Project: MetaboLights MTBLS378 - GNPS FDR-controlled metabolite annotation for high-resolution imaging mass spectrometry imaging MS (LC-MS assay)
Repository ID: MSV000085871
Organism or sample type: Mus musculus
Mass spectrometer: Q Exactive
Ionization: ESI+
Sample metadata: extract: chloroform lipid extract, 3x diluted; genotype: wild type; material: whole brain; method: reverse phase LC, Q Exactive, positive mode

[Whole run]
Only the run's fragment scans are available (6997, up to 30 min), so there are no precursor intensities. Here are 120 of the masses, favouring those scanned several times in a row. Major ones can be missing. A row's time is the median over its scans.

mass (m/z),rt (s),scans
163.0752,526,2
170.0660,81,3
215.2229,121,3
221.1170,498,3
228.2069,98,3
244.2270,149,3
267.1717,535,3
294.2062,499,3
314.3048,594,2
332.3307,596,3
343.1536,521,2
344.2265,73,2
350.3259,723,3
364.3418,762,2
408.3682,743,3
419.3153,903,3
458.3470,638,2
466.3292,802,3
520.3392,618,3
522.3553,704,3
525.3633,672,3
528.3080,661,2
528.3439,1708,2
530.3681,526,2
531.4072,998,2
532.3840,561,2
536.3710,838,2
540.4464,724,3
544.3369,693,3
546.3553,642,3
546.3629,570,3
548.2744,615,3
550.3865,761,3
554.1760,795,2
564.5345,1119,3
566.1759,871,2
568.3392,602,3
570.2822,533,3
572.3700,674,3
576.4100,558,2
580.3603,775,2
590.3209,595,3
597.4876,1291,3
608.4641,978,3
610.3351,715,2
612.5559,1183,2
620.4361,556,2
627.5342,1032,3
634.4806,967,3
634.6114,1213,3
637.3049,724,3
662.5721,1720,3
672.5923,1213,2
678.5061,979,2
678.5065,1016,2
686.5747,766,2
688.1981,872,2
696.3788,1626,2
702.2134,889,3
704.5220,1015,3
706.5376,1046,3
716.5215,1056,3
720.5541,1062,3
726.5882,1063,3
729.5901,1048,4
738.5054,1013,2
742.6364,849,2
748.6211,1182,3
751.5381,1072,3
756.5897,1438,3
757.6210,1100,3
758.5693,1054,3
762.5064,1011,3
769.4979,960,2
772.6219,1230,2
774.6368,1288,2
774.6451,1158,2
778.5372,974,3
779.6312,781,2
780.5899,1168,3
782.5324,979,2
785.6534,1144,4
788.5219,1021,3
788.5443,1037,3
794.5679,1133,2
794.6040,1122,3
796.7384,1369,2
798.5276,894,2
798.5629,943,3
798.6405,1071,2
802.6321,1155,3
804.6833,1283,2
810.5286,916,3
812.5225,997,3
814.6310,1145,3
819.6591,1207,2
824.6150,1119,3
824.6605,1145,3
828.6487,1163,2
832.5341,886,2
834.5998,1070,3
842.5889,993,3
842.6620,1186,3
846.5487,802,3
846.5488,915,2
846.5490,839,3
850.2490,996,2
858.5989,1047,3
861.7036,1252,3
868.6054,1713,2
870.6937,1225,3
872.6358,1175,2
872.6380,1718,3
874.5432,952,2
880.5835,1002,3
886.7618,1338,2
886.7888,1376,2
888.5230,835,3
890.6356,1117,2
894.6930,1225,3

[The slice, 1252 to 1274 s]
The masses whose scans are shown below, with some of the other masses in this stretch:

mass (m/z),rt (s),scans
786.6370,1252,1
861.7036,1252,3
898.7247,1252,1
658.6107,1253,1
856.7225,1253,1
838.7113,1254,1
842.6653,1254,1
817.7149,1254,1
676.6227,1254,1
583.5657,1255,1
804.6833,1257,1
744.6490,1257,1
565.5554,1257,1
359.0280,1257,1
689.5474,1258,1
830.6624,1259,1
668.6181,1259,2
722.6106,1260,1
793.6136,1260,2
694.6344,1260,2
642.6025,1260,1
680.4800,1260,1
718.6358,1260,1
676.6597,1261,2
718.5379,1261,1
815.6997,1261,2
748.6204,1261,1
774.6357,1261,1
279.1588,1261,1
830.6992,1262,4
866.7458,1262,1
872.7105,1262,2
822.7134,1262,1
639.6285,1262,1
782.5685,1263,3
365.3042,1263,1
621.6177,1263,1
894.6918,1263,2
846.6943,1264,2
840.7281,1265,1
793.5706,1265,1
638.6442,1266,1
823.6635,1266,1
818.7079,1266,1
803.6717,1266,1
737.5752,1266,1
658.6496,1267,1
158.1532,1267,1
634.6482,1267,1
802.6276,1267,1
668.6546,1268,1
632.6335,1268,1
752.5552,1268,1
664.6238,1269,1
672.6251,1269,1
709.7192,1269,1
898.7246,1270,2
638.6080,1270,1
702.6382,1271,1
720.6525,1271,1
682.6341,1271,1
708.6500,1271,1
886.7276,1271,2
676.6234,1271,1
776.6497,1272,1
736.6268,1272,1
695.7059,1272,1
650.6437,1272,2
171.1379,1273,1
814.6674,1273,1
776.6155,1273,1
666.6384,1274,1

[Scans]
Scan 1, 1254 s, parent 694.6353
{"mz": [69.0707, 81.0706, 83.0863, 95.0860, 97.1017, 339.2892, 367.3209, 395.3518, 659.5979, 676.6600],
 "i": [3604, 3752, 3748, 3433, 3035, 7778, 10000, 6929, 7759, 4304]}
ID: Ion formula C43H84NO5+; adduct and structure open.
Fragment ions: m/z 659.5979 C43H79O4+; m/z 367.3209 C23H43O3+; m/z 97.1017 C7H13+; m/z 95.0860 C7H11+; m/z 83.0863 C6H11+; m/z 81.0706 C6H9+; m/z 69.0707 C5H9+

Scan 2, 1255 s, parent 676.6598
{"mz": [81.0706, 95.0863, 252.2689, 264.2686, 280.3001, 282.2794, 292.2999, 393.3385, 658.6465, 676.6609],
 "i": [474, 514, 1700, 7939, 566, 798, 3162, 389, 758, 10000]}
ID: Level 3: Cer 44:2;O2 | C44H85NO3 | [M+H]+.
Fragment ions: m/z 676.6609 precursor; m/z 393.3385 C25H45O3+; m/z 292.2999 C20H38N+; m/z 282.2794 C18H36NO+; m/z 280.3001 C19H38N+; m/z 264.2686 C18H34N+; m/z 252.2689 C17H34N+; m/z 95.0863 C7H11+; m/z 81.0706 C6H9+

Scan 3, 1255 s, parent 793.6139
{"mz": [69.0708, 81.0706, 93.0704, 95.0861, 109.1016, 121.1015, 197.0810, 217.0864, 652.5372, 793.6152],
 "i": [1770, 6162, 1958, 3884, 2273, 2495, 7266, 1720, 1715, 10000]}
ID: Fragments with one fitting formula: 121.1015 C9H13+, 109.1016 C8H13+, 95.0861 C7H11+, 93.0704 C7H9+, 81.0706 C6H9+, 69.0708 C5H9+.

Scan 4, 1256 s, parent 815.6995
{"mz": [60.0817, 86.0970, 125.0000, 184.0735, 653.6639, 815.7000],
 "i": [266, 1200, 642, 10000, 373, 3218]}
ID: Level 3: SM 42:1;O2 | C47H95N2O6P | [M+H]+.
Fragment ions: m/z 815.7000 precursor; m/z 125.0000 C2H6O4P+; m/z 86.0970 C5H12N+

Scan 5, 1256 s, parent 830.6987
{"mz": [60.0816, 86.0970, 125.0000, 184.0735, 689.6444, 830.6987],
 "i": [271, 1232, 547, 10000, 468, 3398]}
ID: ether phosphatidylcholine; PC O-40:1; C48H96NO7P; [M+H]+.
Fragment ions: m/z 830.6987 precursor; m/z 689.6444 C45H85O4+; m/z 125.0000 C2H6O4P+; m/z 86.0970 C5H12N+

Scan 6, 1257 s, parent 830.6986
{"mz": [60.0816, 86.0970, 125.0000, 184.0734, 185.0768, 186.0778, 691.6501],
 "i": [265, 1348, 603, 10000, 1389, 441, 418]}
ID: [M+H]+ of PC O-40:1, C48H96NO7P (rule-based lipid annotation).
Fragment ions: m/z 125.0000 C2H6O4P+; m/z 86.0970 C5H12N+

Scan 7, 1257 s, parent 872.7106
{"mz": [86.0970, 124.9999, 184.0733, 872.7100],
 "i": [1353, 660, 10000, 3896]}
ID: Likely formula C50H98NO8P ([M+H]+, ion C50H99NO8P+).
Fragment ions: m/z 872.7100 precursor; m/z 124.9999 C2H6O4P+; m/z 86.0970 C5H12N+

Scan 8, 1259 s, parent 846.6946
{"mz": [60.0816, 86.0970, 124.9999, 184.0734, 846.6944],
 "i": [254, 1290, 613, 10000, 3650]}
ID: phosphatidylcholine; PC 40:0; C48H96NO8P; [M+H]+.
Fragment ions: m/z 846.6944 precursor; m/z 124.9999 C2H6O4P+; m/z 86.0970 C5H12N+

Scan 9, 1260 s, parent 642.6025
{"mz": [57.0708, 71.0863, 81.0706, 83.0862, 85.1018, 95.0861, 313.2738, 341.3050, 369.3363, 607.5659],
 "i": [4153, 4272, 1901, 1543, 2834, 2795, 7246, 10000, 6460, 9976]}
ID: Lipid: DG 36:0 (C39H76O5, [M+NH4]+). Only the total of carbons and double bonds is known.
Fragment ions: m/z 607.5659 C39H75O4+; m/z 369.3363 C23H45O3+; m/z 341.3050 C21H41O3+; m/z 313.2738 C19H37O3+; m/z 95.0861 C7H11+; m/z 85.1018 C6H13+; m/z 83.0862 C6H11+; m/z 81.0706 C6H9+; m/z 71.0863 C5H11+; m/z 57.0708 C4H9+

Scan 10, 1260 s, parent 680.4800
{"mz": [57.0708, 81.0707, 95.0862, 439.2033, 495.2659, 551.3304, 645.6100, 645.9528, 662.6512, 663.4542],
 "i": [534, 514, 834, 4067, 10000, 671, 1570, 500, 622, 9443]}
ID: Likely Tris(2,4-di-tert-butylphenyl)phosphate, CC(C)(C)c1ccc(OP(=O)(Oc2ccc(C(C)(C)C)cc2C(C)(C)C)Oc2ccc(C(C)(C)C)cc2C(C)(C)C)c(C(C)(C)C)c1 (C42H63O4P, [M+NH4]+).
Fragment ions: m/z 663.4542 C42H64O4P+; m/z 551.3304 C34H48O4P+; m/z 495.2659 C30H40O4P+; m/z 439.2033 C26H32O4P+; m/z 95.0862 C7H11+; m/z 81.0707 C6H9+; m/z 57.0708 C4H9+ from *C(C)(C)C
Chance of each structure for C42H63O4P [M+NH4]+: Tris(2,4-di-tert-butylphenyl)phosphate, CC(C)(C)c1ccc(OP(=O)(Oc2ccc(C(C)(C)C)cc2C(C)(C)C)Oc2ccc(C(C)(C)C)cc2C(C)(C)C)c(C(C)(C)C)c1: 0.72; not listed: 0.28

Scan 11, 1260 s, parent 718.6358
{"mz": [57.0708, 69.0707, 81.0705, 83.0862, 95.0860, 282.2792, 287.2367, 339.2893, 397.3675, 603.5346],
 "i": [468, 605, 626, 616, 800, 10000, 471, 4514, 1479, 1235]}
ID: Ranked ion formulas (unconfirmed): C45H84NO5+, score 0.62. Top candidate: [M+NH4]+ of C45H80O5. If C45H84NO5+: peaks explained: 603.5346 C39H71O4+, 339.2893 C21H39O3+, 282.2792 C18H36NO+, 95.0860 C7H11+, 83.0862 C6H11+, 81.0705 C6H9+, 69.0707 C5H9+, 57.0708 C4H9+.

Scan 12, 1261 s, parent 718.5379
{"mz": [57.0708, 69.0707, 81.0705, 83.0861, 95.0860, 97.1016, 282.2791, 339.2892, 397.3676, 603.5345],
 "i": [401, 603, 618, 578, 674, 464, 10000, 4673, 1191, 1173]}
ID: [M+H]+ of C39H76NO8P; a weak lead is CCCCCCCCC=CCCCCCCCC(=O)OCC(O)COP(=O)(O)OCCNC(=O)CCCCCCCCCCCCCCC or something close to it.
Fragment ions: m/z 397.3676 C25H49O3+; m/z 282.2791 C18H36NO+; m/z 97.1016 C7H13+; m/z 95.0860 C7H11+; m/z 83.0861 C6H11+; m/z 81.0705 C6H9+; m/z 69.0707 C5H9+; m/z 57.0708 C4H9+
Chance of each structure for C39H76NO8P [M+H]+: CCCCCCCCC=CCCCCCCCC(=O)OCC(O)COP(=O)(O)OCCNC(=O)CCCCCCCCCCCCCCC: 0.37; LPE-N (FA)34:1|LPE-N (FA 18:0)16:1, CCCCCCC=CCCCCCCCC(=O)OCC(O)COP(=O)(O)OCCNC(=O)CCCCCCCCCCCCCCCCC: 0.03; not listed: 0.60

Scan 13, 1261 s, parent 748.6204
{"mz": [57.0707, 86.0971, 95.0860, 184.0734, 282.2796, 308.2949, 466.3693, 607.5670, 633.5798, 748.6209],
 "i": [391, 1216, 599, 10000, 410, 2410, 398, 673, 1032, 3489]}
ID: ether phosphatidylcholine; PC O-34:0; C42H86NO7P; [M+H]+.
Fragment ions: m/z 748.6209 precursor; m/z 607.5670 C39H75O4+; m/z 308.2949 C20H38NO+; m/z 282.2796 C18H36NO+; m/z 95.0860 C7H11+; m/z 86.0971 C5H12N+

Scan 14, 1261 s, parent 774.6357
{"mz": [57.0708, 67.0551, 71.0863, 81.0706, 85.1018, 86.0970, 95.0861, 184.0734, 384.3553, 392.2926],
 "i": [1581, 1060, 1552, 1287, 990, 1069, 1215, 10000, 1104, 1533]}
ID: Level 3: PC O-36:1 | C44H88NO7P | [M+H]+.
Fragment ions: m/z 392.2926 C20H43NO4P+; m/z 95.0861 C7H11+; m/z 86.0970 C5H12N+; m/z 85.1018 C6H13+; m/z 81.0706 C6H9+; m/z 71.0863 C5H11+; m/z 67.0551 C5H7+; m/z 57.0708 C4H9+

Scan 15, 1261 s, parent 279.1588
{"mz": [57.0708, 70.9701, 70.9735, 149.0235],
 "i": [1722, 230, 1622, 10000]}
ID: [M+H]+ of C16H22O4; a weak lead is Dibutyl phthalate, CCCCOC(=O)c1ccccc1C(=O)OCCCC or something close to it.
Fragment ions: m/z 149.0235 C8H5O3+; m/z 57.0708 C4H9+

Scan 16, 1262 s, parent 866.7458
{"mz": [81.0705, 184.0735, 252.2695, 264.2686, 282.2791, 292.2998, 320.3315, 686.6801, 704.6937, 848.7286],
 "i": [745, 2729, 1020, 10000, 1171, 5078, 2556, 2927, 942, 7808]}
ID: Level 3: HexCer 46:2;O2 | C52H99NO8 | [M+H]+.
Fragment ions: m/z 704.6937 C46H90NO3+; m/z 320.3315 C22H42N+; m/z 282.2791 C18H36NO+; m/z 264.2686 C18H34N+; m/z 252.2695 C17H34N+; m/z 81.0705 C6H9+

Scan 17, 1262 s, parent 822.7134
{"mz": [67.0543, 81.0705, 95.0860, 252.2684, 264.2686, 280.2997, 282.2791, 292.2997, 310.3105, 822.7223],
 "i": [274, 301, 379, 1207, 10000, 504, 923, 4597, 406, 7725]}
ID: Tentatively the lipid HexCer 44:1;O2 (C50H97NO8, [M+H-H2O]+).
Fragment ions: m/z 822.7223 precursor; m/z 310.3105 C20H40NO+; m/z 282.2791 C18H36NO+; m/z 264.2686 C18H34N+

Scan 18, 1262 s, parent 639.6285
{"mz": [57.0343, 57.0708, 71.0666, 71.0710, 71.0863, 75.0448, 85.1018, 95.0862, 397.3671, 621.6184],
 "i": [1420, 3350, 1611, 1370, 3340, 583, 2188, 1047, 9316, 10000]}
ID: Ion formula C41H83O4+; adduct and structure open.
Fragment ions: m/z 621.6184 C41H81O3+; m/z 95.0862 C7H11+; m/z 85.1018 C6H13+; m/z 75.0448 C3H7O2+; m/z 71.0863 C5H11+; m/z 57.0708 C4H9+; m/z 57.0343 C3H5O+

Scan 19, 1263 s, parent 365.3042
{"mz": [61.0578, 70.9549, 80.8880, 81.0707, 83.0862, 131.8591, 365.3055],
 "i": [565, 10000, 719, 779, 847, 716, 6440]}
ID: Tentative composition C23H41O3+. Much of the strong signal is not assigned to this ion.

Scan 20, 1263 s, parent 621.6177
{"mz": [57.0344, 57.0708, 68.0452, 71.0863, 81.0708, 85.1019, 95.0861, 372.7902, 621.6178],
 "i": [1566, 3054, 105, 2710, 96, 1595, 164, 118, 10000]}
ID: Ion formula C41H81O3+; adduct and structure open. Another ion of the same compound would help confirm this.
Fragment ions: m/z 621.6178 precursor; m/z 95.0861 C7H11+; m/z 85.1019 C6H13+; m/z 71.0863 C5H11+; m/z 57.0708 C4H9+; m/z 57.0344 C3H5O+

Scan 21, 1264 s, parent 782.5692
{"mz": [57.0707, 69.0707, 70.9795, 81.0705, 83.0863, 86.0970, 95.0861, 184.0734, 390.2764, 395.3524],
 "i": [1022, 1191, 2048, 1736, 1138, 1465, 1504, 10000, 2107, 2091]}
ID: Ion formula C42H82NNaO8P+; adduct and structure open. Another ion of the same compound would help confirm this.
Fragment ions: m/z 390.2764 C18H42NNaO4P+; m/z 95.0861 C7H11+; m/z 86.0970 C5H12N+; m/z 83.0863 C6H11+; m/z 81.0705 C6H9+; m/z 69.0707 C5H9+; m/z 57.0707 C4H9+

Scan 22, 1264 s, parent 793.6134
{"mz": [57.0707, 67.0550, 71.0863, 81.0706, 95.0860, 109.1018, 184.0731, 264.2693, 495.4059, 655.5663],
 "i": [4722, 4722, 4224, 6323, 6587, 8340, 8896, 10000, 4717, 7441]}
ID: Fragments with one fitting formula: 109.1018 C8H13+, 95.0860 C7H11+, 81.0706 C6H9+, 71.0863 C5H11+, 67.0550 C5H7+, 57.0707 C4H9+.

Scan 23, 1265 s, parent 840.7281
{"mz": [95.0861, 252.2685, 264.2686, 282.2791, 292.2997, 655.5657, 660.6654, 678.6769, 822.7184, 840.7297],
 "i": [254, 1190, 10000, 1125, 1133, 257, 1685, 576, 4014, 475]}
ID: The fragments point to hexosylceramide: HexCer 18:1;O2/26:0, C50H97NO8, [M+H]+.
Fragment ions: m/z 840.7297 precursor; m/z 822.7184 C50H96NO7+; m/z 678.6769 C44H88NO3+; m/z 660.6654 C44H86NO2+; m/z 282.2791 C18H36NO+; m/z 264.2686 C18H34N+

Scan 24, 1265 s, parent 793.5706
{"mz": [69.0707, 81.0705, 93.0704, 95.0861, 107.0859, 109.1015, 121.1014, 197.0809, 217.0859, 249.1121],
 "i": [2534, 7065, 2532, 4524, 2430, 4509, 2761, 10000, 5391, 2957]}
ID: Fragments with one fitting formula: 121.1014 C9H13+, 109.1015 C8H13+, 107.0859 C8H11+, 95.0861 C7H11+, 93.0704 C7H9+, 81.0705 C6H9+, 69.0707 C5H9+.

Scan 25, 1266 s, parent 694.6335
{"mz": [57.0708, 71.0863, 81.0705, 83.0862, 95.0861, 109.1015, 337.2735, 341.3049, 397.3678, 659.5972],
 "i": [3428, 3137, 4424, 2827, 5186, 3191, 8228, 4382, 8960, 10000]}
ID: DG 40:2, C43H80O5, [M+NH4]+; diacylglycerol by its class-specific fragments.
Fragment ions: m/z 659.5972 C43H79O4+; m/z 397.3678 C25H49O3+; m/z 109.1015 C8H13+; m/z 95.0861 C7H11+; m/z 83.0862 C6H11+; m/z 81.0705 C6H9+; m/z 71.0863 C5H11+; m/z 57.0708 C4H9+

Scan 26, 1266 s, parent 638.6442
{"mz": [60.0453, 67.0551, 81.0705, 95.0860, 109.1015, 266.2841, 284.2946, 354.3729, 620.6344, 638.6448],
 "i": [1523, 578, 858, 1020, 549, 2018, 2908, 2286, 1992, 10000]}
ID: Ion formula C41H84NO3+; adduct and structure open.
Fragment ions: m/z 638.6448 precursor; m/z 620.6344 C41H82NO2+; m/z 109.1015 C8H13+; m/z 95.0860 C7H11+; m/z 81.0705 C6H9+; m/z 67.0551 C5H7+; m/z 60.0453 C2H6NO+

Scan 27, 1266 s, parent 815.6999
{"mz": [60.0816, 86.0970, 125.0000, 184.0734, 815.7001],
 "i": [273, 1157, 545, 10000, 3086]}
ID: sphingomyelin; SM 42:1;O2; C47H95N2O6P; [M+H]+.
Fragment ions: m/z 815.7001 precursor; m/z 125.0000 C2H6O4P+; m/z 86.0970 C5H12N+

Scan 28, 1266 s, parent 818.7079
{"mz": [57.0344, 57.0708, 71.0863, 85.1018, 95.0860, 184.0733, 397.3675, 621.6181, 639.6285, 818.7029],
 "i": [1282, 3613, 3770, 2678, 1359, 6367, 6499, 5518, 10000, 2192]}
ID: Fragments with one fitting formula: 95.0860 C7H11+, 85.1018 C6H13+, 71.0863 C5H11+, 57.0708 C4H9+, 57.0344 C3H5O+.

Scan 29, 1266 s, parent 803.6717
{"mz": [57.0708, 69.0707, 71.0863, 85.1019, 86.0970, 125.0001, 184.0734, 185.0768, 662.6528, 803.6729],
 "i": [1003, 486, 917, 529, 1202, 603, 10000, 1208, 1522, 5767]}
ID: Fragments with one fitting formula: 86.0970 C5H12N+, 85.1019 C6H13+, 71.0863 C5H11+, 57.0708 C4H9+.

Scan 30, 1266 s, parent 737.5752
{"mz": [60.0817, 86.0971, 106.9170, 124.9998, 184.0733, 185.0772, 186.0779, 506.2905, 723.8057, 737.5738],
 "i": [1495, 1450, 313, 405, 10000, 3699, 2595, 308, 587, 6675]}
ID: Fragments with one fitting formula: 86.0971 C5H12N+, 60.0817 C3H10N+.

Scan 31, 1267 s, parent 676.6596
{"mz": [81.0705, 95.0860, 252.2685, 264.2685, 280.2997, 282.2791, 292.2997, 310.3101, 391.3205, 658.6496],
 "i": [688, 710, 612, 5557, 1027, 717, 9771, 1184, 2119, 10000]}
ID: Fragments are those of a ceramide. Mass fits Cer 44:2;O2, C44H85NO3, as [M+H]+.
Fragment ions: m/z 658.6496 C44H84NO2+; m/z 282.2791 C18H36NO+; m/z 95.0860 C7H11+; m/z 81.0705 C6H9+

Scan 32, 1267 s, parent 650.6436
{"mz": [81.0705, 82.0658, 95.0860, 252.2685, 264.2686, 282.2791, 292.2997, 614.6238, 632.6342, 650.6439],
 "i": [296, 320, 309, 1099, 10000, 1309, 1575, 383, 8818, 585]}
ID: Lipid: Cer 18:1;O2/24:0 (C42H83NO3, [M+H]+).
Fragment ions: m/z 650.6439 precursor; m/z 632.6342 C42H82NO2+; m/z 282.2791 C18H36NO+; m/z 264.2686 C18H34N+

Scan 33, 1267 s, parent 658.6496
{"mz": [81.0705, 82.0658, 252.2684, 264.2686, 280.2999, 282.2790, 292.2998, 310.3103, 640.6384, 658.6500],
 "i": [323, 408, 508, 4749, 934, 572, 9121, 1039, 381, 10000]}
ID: Ion formula C44H84NO2+; adduct and structure open.

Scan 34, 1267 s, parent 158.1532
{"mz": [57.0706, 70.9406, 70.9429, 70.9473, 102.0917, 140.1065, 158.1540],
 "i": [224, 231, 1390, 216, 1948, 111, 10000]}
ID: Likely formula C9H19NO ([M+H]+, ion C9H20NO+).
Fragment ions: m/z 158.1540 precursor; m/z 102.0917 C5H12NO+; m/z 57.0706 C4H9+

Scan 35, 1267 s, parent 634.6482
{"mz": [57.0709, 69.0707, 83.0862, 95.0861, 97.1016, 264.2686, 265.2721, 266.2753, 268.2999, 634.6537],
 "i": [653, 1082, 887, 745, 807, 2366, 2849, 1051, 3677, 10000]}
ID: Likely formula C42H83NO2 ([M+H]+, ion C42H84NO2+).
Fragment ions: m/z 634.6537 precursor; m/z 268.2999 C18H38N+; m/z 264.2686 C18H34N+; m/z 97.1016 C7H13+; m/z 95.0861 C7H11+; m/z 83.0862 C6H11+; m/z 69.0707 C5H9+; m/z 57.0709 C4H9+
Chance of each structure for C42H83NO2 [M+H]+: N-[(2S,3R)-3-hydroxyoctadecan-2-yl]tetracos-15-enamide, CCCCCCCCC=CCCCCCCCCCCCCCC(=O)NC(C)C(O)CCCCCCCCCCCCCCC: 0.15; CCCCCCCCC=CCCCCCCCCCCCCCC(=O)NCCCCCCCCCCCCCCCCCCO (in silico): 0.07; not listed: 0.78

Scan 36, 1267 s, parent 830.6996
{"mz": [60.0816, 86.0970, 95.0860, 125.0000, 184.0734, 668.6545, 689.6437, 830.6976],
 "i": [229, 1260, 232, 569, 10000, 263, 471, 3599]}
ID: [M+H]+ of PC O-40:1, C48H96NO7P (rule-based lipid annotation).
Fragment ions: m/z 830.6976 precursor; m/z 125.0000 C2H6O4P+; m/z 86.0970 C5H12N+

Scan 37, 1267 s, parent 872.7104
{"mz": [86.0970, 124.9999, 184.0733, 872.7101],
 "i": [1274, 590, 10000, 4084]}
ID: Likely formula C50H98NO8P ([M+H]+, ion C50H99NO8P+).
Fragment ions: m/z 872.7101 precursor; m/z 124.9999 C2H6O4P+; m/z 86.0970 C5H12N+

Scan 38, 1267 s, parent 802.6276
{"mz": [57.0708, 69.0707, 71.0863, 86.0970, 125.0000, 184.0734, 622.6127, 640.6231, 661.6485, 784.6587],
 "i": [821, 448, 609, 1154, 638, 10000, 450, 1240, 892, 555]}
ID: Fragments are those of a phosphatidylcholine. Mass fits PC 37:1, C45H88NO8P, as [M+H]+.
Fragment ions: m/z 125.0000 C2H6O4P+; m/z 86.0970 C5H12N+; m/z 71.0863 C5H11+; m/z 69.0707 C5H9+; m/z 57.0708 C4H9+

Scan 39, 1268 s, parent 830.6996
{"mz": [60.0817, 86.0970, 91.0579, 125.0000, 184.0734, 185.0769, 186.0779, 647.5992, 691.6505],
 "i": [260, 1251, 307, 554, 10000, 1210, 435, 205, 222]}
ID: ether phosphatidylcholine; PC O-40:1; C48H96NO7P; [M+H]+.
Fragment ions: m/z 125.0000 C2H6O4P+; m/z 86.0970 C5H12N+

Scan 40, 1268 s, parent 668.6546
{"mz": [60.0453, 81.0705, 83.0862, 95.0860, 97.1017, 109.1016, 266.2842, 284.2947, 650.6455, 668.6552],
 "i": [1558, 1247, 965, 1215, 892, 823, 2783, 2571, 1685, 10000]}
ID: Likely formula C42H85NO4 ([M+H]+, ion C42H86NO4+).
Fragment ions: m/z 668.6552 precursor; m/z 650.6455 C42H84NO3+; m/z 284.2947 C18H38NO+; m/z 266.2842 C18H36N+; m/z 109.1016 C8H13+; m/z 97.1017 C7H13+; m/z 95.0860 C7H11+; m/z 83.0862 C6H11+; m/z 81.0705 C6H9+; m/z 60.0453 C2H6NO+

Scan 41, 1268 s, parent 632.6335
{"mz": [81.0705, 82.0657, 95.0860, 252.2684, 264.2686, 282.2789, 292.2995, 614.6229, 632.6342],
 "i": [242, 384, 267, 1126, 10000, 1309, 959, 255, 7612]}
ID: Comes out with scan 32, and the two masses fit one molecule, C42H83NO3, as [M+H]+ there and [M+H-H2O]+ here. That would make the ion C42H82NO2+.
Fragment ions: m/z 632.6342 precursor; m/z 264.2686 C18H34N+

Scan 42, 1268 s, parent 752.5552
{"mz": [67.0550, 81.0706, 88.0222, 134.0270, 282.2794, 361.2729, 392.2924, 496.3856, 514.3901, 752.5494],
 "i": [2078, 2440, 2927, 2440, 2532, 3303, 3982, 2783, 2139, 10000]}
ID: Fragments with one fitting formula: 81.0706 C6H9+, 67.0550 C5H7+.

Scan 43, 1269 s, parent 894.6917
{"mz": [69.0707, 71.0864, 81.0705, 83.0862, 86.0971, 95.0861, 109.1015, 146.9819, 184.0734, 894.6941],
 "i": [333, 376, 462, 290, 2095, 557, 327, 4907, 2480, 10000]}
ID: Likely formula C50H98NO8P ([M+Na]+, ion C50H98NNaO8P+).
Fragment ions: m/z 894.6941 precursor; m/z 146.9819 C2H5NaO4P+; m/z 109.1015 C8H13+; m/z 95.0861 C7H11+; m/z 86.0971 C5H12N+; m/z 83.0862 C6H11+; m/z 81.0705 C6H9+; m/z 71.0864 C5H11+; m/z 69.0707 C5H9+

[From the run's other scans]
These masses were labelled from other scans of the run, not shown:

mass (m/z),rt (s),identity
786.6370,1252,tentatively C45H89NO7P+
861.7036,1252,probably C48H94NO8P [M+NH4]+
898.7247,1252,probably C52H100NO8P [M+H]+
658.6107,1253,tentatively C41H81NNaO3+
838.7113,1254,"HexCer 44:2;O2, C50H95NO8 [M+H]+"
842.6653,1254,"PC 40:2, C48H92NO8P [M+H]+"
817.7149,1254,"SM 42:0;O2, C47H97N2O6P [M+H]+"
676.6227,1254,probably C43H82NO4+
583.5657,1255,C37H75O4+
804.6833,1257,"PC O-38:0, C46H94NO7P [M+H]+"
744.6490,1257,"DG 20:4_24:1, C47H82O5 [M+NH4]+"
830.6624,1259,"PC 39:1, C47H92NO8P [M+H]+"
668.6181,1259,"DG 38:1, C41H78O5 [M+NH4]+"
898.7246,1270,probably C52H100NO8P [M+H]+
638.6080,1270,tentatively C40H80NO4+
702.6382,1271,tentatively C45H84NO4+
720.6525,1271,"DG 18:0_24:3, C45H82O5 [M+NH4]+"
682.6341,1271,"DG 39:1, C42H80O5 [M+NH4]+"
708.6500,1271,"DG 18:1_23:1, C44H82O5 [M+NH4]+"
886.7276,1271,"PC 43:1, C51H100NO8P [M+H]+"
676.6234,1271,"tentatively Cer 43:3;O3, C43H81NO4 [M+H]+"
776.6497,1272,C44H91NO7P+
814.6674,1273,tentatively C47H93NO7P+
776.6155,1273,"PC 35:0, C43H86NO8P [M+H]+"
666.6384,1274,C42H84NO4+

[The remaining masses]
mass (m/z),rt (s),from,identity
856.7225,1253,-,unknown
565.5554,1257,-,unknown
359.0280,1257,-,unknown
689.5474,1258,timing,probably [M+K]+ of the molecule that gives 668.6181 (DG 38:1)
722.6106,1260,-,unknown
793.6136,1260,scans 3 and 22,unknown
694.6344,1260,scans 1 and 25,"DG 40:2, C43H80O5 [M+NH4]+"
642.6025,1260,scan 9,"DG 36:0, C39H76O5 [M+NH4]+"
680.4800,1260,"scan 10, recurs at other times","likely Tris(2,4-di-tert-butylphenyl)phosphate, C42H63O4P [M+NH4]+, usually a lab contaminant (perhaps background, or a peak's tail)"
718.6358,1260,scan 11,unknown
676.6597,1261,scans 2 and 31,"Cer 44:2;O2, C44H85NO3 [M+H]+"
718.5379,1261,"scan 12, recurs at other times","tentatively CCCCCCCCC=CCCCCCCCC(=O)OCC(O)COP(=O)(O)OCCNC(=O)CCCCCCCCCCCCCCC or an isomer, C39H76NO8P [M+H]+ (perhaps background, or a peak's tail)"
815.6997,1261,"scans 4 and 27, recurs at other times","SM 42:1;O2, C47H95N2O6P [M+H]+ (perhaps background, or a peak's tail)"
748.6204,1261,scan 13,"PC O-34:0, C42H86NO7P [M+H]+"
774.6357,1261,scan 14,"PC O-36:1, C44H88NO7P [M+H]+"
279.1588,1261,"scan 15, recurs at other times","tentatively Dibutyl phthalate or an isomer, C16H22O4 [M+H]+, usually a lab contaminant (perhaps background, or a peak's tail)"
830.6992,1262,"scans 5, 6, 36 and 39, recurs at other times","PC O-40:1, C48H96NO7P [M+H]+ (perhaps background, or a peak's tail)"
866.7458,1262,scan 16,"HexCer 46:2;O2, C52H99NO8 [M+H]+"
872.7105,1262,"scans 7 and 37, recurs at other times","probably C50H98NO8P [M+H]+ (perhaps background, or a peak's tail)"
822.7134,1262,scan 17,"tentatively HexCer 44:1;O2, C50H97NO8 [M+H-H2O]+"
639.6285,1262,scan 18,C41H83O4+
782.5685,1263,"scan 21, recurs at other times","probably C42H82NNaO8P+ (perhaps background, or a peak's tail)"
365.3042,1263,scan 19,tentatively C23H41O3+ (the spectrum may be mixed)
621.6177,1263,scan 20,probably C41H81O3+
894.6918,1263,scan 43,probably C50H98NO8P [M+Na]+
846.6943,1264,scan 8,"PC 40:0, C48H96NO8P [M+H]+"
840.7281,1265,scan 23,"HexCer 18:1;O2/26:0, C50H97NO8 [M+H]+"
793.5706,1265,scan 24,unknown
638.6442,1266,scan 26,C41H84NO3+
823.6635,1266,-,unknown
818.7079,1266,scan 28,unknown
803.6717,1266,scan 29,unknown
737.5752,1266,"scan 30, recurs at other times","unknown (perhaps background, or a peak's tail)"
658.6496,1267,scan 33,probably C44H84NO2+
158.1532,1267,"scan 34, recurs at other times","probably C9H19NO [M+H]+ (perhaps background, or a peak's tail)"
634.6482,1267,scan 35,probably C42H83NO2 [M+H]+
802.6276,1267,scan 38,"PC 37:1, C45H88NO8P [M+H]+"
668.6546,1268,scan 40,probably C42H85NO4 [M+H]+
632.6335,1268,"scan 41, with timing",probably [M+H-H2O]+ of the molecule that gives 650.6437 (Cer 18:1;O2/24:0)
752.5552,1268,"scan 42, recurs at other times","unknown (perhaps background, or a peak's tail)"
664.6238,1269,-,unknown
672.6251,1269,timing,probably [M+Na]+ of the molecule that gives 650.6437 (Cer 18:1;O2/24:0)
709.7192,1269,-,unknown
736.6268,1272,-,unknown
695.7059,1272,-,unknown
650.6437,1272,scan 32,"Cer 18:1;O2/24:0, C42H83NO3 [M+H]+"
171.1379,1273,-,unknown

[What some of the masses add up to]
- At 1259 s, 2 masses probably come from one molecule, DG 38:1 (C41H78O5): 668.6181 [M+NH4]+ and 689.5474 [M+K]+.
- At 1272 s, 3 masses probably come from one molecule, Cer 18:1;O2/24:0 (C42H83NO3): 650.6437 [M+H]+, 672.6251 [M+Na]+ and 632.6335 [M+H-H2O]+.